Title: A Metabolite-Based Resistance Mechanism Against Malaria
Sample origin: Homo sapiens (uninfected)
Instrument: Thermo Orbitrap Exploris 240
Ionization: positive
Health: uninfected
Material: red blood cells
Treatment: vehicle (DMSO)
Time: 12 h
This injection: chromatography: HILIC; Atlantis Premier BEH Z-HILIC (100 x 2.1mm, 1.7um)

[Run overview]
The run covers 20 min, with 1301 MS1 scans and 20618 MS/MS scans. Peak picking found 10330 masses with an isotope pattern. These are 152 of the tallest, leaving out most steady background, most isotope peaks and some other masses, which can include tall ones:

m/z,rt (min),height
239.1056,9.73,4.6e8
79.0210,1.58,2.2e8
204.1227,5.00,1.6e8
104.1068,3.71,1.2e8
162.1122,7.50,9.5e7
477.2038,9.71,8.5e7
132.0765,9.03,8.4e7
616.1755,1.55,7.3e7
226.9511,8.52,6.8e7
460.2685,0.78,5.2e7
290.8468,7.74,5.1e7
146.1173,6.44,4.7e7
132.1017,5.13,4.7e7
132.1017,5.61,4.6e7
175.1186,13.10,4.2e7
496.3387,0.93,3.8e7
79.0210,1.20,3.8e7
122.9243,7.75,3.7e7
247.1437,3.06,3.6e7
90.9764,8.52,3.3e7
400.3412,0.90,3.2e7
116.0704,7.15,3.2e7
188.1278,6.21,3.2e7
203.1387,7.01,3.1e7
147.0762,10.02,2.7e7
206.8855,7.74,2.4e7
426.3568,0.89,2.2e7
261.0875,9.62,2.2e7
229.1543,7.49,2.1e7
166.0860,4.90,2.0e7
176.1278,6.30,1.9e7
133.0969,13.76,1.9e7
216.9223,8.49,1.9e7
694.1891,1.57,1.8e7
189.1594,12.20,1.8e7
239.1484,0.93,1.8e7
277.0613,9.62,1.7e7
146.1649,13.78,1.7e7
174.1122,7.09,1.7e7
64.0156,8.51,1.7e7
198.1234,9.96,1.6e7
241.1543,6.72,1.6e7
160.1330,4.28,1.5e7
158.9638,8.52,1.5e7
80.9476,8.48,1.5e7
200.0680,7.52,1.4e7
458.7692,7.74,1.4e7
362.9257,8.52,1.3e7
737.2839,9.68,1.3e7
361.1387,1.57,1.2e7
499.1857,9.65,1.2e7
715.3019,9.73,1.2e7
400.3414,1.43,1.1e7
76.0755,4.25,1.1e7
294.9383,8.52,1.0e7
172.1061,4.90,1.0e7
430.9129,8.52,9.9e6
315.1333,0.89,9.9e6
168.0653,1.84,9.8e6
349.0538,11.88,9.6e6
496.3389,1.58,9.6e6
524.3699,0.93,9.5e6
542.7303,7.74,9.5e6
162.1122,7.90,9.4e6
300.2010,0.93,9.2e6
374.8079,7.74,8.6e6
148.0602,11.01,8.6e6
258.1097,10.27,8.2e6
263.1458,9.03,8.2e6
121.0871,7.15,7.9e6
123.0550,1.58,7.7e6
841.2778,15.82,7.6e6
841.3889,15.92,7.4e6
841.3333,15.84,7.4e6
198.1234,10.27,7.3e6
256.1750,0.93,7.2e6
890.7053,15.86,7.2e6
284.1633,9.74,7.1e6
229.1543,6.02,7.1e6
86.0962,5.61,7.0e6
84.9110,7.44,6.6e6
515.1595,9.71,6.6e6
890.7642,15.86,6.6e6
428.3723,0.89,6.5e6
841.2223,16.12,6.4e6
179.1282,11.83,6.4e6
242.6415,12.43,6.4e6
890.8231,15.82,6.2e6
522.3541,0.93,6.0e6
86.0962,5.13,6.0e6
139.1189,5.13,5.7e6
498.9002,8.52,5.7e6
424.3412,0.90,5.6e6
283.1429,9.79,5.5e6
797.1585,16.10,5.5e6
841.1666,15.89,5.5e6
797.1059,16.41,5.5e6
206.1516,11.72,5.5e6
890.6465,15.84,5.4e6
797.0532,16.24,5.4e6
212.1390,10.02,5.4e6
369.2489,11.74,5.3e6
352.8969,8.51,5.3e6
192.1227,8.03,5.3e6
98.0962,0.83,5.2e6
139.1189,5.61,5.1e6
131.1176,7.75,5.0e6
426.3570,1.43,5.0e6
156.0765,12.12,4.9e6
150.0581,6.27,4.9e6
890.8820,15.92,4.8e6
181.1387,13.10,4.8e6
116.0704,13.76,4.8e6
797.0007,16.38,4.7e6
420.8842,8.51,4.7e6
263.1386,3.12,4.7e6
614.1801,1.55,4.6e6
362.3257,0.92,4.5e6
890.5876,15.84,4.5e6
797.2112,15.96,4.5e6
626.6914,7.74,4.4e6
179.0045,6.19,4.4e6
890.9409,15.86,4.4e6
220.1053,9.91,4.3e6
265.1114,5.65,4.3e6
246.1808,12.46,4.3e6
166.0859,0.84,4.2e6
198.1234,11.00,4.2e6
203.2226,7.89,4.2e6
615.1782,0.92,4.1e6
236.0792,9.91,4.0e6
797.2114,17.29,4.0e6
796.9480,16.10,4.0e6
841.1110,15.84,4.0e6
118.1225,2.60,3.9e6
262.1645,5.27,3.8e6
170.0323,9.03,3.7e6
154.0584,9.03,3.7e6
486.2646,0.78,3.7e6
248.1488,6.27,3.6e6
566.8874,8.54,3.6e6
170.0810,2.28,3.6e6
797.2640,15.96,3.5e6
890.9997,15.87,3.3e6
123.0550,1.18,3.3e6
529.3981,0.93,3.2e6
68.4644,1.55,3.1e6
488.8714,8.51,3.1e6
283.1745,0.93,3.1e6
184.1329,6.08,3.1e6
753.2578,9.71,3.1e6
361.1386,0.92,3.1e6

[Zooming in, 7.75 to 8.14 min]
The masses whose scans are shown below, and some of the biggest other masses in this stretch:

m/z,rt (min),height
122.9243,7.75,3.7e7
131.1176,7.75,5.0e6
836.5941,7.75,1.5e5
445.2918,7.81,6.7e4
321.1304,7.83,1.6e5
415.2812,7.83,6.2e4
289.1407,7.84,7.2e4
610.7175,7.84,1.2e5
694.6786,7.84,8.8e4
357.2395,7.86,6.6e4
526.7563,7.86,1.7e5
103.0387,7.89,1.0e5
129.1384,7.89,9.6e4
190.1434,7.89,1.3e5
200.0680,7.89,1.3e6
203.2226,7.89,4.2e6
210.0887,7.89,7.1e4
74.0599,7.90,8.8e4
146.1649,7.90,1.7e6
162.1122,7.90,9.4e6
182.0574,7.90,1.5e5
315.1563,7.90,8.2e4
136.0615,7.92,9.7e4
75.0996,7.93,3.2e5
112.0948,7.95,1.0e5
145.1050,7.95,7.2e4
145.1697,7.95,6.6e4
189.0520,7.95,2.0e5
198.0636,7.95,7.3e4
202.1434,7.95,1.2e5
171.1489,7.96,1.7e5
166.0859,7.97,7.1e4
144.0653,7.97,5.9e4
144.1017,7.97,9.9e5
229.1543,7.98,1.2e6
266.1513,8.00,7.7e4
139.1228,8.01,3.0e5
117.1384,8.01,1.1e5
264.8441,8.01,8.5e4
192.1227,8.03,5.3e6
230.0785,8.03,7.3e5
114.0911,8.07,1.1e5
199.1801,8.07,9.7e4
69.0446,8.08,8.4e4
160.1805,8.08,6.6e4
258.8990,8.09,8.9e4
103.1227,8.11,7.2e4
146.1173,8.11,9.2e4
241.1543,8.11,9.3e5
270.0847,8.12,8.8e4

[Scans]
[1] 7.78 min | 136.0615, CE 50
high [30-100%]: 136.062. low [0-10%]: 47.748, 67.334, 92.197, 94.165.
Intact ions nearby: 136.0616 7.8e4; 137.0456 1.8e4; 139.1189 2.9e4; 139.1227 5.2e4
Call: The ion is C5H6N5+. This scan alone may not settle the call.

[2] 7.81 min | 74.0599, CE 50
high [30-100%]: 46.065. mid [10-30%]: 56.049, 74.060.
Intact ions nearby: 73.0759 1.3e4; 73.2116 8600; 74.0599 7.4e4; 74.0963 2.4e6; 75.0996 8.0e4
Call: [M+H]+ of C3H7NO; best candidate, uncertain: Dimethylformamide, CN(C)C=O. The spectrum may be mixed.
Peaks:
- 46.065: C2H8N+ (CO lost)
- 56.049: C3H6N+ (H2O lost)
- 74.060: precursor
Chance of each structure for C3H7NO [M+H]+:
- 0.53 Dimethylformamide, CN(C)C=O
- 0.13 N-Methylacetamide, CNC(C)=O
- 0.04 Aminoacetone, CC(=O)CN
- 0.03 Propanamide, CCC(N)=O
- 0.27 something else

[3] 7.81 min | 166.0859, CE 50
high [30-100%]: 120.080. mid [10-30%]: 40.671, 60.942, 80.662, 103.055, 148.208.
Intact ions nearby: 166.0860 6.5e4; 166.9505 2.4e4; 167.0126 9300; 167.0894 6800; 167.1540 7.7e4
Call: Ion C9H12NO2+, likely [M+H]+ of C9H11NO2; structure open.
Peaks:
- 103.055: C8H7+ (CH5NO2 lost)
- 120.080: C8H10N+ (CH2O2 lost)
Chance of each structure for C9H11NO2 [M+H]+:
- 0.37 Phenylalanine, NC(Cc1ccccc1)C(=O)O
- 0.63 something else

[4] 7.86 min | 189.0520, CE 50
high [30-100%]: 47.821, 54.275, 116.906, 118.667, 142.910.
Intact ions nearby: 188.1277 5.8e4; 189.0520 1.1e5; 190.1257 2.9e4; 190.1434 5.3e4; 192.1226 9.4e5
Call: The ion is C6H14KO4+. This ion alone may not settle the call. Much of the strong signal is not assigned to this ion.

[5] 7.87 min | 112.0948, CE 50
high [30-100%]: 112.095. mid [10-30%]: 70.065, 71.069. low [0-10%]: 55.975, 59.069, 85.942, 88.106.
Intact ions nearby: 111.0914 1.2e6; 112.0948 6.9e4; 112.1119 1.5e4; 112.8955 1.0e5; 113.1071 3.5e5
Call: The ion is C6H11N2+. The selected precursor is its M+1 isotope peak.

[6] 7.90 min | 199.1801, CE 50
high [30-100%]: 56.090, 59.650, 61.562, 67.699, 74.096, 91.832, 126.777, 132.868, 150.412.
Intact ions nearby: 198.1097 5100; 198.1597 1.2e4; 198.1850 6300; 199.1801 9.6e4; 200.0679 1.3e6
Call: The ion is C11H23N2O+. This scan alone may not settle the call. Much of the strong signal is not assigned to this ion.

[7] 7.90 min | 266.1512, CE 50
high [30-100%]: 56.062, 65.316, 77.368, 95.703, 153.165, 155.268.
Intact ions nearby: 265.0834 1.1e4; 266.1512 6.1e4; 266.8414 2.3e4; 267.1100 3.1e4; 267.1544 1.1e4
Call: The ion is C13H25KNO2+. This ion alone may not settle the call. Much of the strong signal is not assigned to this ion.

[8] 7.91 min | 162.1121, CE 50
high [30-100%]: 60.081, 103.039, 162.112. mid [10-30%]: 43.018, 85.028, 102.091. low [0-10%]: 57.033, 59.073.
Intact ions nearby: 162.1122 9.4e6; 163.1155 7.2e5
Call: The ion is C7H16NO3+.
Peaks:
- 43.018: C2H3O+
- 57.033: C3H5O+
- 60.081: C3H10N+
- 85.028: C4H5O2+
- 102.091: C5H12NO+ (C2H4O2 lost)
- 103.039: C4H7O3+ (C3H9N lost)
- 162.112: precursor

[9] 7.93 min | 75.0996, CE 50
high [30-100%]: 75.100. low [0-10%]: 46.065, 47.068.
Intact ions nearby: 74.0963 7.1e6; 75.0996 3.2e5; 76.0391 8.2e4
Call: [M+H]+ of C4H11N; best candidate, uncertain: Diethylamine, CCNCC. The selected precursor is its M+1 isotope peak.

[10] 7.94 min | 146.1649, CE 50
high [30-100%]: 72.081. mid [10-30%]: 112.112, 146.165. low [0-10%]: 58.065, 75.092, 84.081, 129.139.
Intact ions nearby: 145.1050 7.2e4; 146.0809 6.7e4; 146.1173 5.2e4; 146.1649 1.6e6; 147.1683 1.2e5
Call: Putatively spermidine (C7H19N3, [M+H]+): C(CCCN)NCCCN.
Peaks:
- 58.065: C3H8N+ (C4H12N2 lost)
- 72.081: C4H10N+ (*CCCCN)
- 75.092: C3H11N2+ (C4H9N lost)
- 129.139: C7H17N2+ (NH3 lost)
- 146.165: precursor

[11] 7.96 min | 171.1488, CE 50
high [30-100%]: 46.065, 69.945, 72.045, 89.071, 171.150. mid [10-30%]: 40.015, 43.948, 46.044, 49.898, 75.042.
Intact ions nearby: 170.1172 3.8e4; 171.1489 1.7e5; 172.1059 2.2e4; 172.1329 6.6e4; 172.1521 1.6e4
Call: The ion is C9H19N2O+.
Peaks:
- 46.065: C2H8N+
- 72.045: C3H6NO+ (C6H13N lost)
- 89.071: C3H9N2O+ (C6H10 lost)
- 171.150: precursor
Chance of each structure for C9H18N2O [M+H]+:
- 0.14 3-Cyclohexyl-1,1-dimethylurea, CN(C)C(=O)NC1CCCCC1
- 0.86 something else

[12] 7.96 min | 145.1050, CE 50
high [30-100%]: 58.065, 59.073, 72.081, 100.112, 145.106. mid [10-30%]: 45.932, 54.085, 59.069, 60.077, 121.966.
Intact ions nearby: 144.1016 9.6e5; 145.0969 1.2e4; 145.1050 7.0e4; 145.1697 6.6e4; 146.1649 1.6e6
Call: The ion is C7H14NO2+. The selected precursor is its M+1 isotope peak. The spectrum may be mixed.

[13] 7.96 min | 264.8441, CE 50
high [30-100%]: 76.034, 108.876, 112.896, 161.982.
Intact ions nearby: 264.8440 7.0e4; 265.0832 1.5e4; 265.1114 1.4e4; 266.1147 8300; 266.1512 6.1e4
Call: Reads as inorganic or metal-containing ion.

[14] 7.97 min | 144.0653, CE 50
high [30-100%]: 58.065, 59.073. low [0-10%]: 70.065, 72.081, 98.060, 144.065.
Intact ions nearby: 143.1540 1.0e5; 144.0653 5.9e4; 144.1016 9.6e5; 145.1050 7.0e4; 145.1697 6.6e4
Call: The ion is C6H10NO3+.
Peaks:
- 58.065: C3H8N+ (C3H2O3 lost)
- 72.081: C4H10N+ (C2O3 lost)
- 144.065: precursor

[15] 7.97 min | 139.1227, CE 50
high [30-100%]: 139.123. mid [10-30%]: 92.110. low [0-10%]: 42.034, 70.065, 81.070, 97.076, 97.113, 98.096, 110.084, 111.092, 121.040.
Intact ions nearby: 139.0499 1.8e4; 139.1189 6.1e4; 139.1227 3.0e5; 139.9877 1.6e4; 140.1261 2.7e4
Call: The ion is C8H15N2+.
Peaks:
- 42.034: C2H4N+ (C6H11N lost)
- 70.065: C4H8N+ (C4H7N lost)
- 81.070: C6H9+ (C2H6N2 lost)
- 97.076: C5H9N2+ (C3H6 lost)
- 98.096: C6H12N+ (C2H3N lost)
- 111.092: C6H11N2+ (C2H4 lost)
- 139.123: precursor

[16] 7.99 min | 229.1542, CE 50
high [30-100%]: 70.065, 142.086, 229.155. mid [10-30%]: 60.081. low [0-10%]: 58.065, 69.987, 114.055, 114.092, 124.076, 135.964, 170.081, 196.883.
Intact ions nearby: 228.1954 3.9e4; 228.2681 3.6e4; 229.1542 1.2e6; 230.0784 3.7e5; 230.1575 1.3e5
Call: [M]+ of C11H21N2O3, probably Tmap, CC(C(=O)N1CCCC1C(=O)[O-])[N+](C)(C)C.
Peaks:
- 58.065: C3H8N+
- 60.081: C3H10N+ protonated trimethylamine
- 70.065: C4H8N+ pyrrolinium (proline/pyrrolidine immonium)
- 114.055: C5H8NO2+
- 114.092: C6H12NO+
- 124.076: C7H10NO+
- 142.086: C7H12NO2+ (C4H9NO lost)
- 170.081: C8H12NO3+ (C3H9N lost)
- 229.155: precursor
Chance of each structure for C11H20N2O3 [M]+:
- 0.70 Tmap, CC(C(=O)N1CCCC1C(=O)[O-])[N+](C)(C)C
- 0.30 something else

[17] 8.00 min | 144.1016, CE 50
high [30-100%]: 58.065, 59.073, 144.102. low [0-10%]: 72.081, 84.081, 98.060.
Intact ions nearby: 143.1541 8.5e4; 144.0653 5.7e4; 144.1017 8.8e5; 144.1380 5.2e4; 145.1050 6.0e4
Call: The ion is C7H14NO2+.
Peaks:
- 58.065: C3H8N+ (C4H6O2 lost)
- 72.081: C4H10N+ (C3H4O2 lost)
- 144.102: precursor

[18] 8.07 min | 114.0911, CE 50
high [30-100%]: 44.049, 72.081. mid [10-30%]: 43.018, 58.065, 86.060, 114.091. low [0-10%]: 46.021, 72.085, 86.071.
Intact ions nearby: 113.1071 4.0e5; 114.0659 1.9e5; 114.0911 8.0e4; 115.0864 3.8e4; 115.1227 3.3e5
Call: The ion is C6H12NO+.
Peaks:
- 43.018: C2H3O+ (C4H9N lost)
- 44.049: C2H6N+ (C4H6O lost)
- 58.065: C3H8N+ (C3H4O lost)
- 72.081: C4H10N+ (C2H2O lost)
- 86.060: C4H8NO+ (C2H4 lost)
- 114.091: precursor

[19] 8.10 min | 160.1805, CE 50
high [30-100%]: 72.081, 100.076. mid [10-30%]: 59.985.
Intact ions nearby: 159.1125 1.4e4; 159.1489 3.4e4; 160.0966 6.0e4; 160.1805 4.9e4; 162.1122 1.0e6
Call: The ion is C8H22N3+. Class: Organonitrogen compounds.
Peaks:
- 72.081: C4H10N+ (C4H12N2 lost)

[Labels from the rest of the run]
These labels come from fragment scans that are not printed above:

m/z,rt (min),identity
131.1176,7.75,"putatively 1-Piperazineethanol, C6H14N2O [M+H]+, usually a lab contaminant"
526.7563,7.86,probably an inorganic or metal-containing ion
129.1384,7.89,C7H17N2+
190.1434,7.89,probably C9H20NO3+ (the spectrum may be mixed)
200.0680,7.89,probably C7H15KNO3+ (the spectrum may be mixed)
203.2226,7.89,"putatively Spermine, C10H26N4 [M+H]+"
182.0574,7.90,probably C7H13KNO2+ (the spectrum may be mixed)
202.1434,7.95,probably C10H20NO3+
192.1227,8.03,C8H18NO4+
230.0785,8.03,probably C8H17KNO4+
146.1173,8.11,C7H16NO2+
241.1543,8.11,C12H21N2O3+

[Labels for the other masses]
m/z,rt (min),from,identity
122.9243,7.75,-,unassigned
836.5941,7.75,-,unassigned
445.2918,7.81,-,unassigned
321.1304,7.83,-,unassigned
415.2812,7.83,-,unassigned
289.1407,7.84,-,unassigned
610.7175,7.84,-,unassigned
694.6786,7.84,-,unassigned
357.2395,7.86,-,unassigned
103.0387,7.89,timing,probably an in-source fragment of the molecule that gives 162.1122 (C7H16NO3+)
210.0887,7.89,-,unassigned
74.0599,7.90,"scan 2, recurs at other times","tentatively Dimethylformamide, C3H7NO [M+H]+ (the spectrum may be mixed), usually a lab contaminant (perhaps background, or a peak's tail)"
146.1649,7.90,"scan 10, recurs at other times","putatively spermidine, C7H19N3 [M+H]+ (perhaps background, or a peak's tail)"
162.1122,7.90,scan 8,C7H16NO3+
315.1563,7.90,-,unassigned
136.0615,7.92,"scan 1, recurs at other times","probably C5H6N5+ (perhaps background, or a peak's tail)"
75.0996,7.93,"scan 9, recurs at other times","perhaps an isotope peak of C4H12N+ (perhaps background, or a peak's tail)"
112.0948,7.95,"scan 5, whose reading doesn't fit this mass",unassigned
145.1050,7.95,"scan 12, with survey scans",probably an isotope peak of 144.1017
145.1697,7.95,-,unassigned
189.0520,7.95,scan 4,probably C6H14KO4+ (the spectrum may be mixed)
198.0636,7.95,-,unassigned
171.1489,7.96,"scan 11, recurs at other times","C9H19N2O+ (perhaps background, or a peak's tail)"
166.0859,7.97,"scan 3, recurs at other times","probably C9H11NO2 [M+H]+ (perhaps background, or a peak's tail)"
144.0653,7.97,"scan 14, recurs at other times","C6H10NO3+ (perhaps background, or a peak's tail)"
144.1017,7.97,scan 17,C7H14NO2+
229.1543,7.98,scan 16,"likely Tmap, C11H21N2O3 [M]+"
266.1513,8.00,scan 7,probably C13H25KNO2+ (the spectrum may be mixed)
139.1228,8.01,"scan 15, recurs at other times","C8H15N2+ (perhaps background, or a peak's tail)"
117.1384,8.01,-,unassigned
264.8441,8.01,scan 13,probably an inorganic or metal-containing ion
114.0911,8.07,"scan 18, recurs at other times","C6H12NO+ (perhaps background, or a peak's tail)"
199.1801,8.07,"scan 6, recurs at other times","probably C11H23N2O+ (the spectrum may be mixed) (perhaps background, or a peak's tail)"
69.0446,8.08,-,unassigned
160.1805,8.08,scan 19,C8H22N3+
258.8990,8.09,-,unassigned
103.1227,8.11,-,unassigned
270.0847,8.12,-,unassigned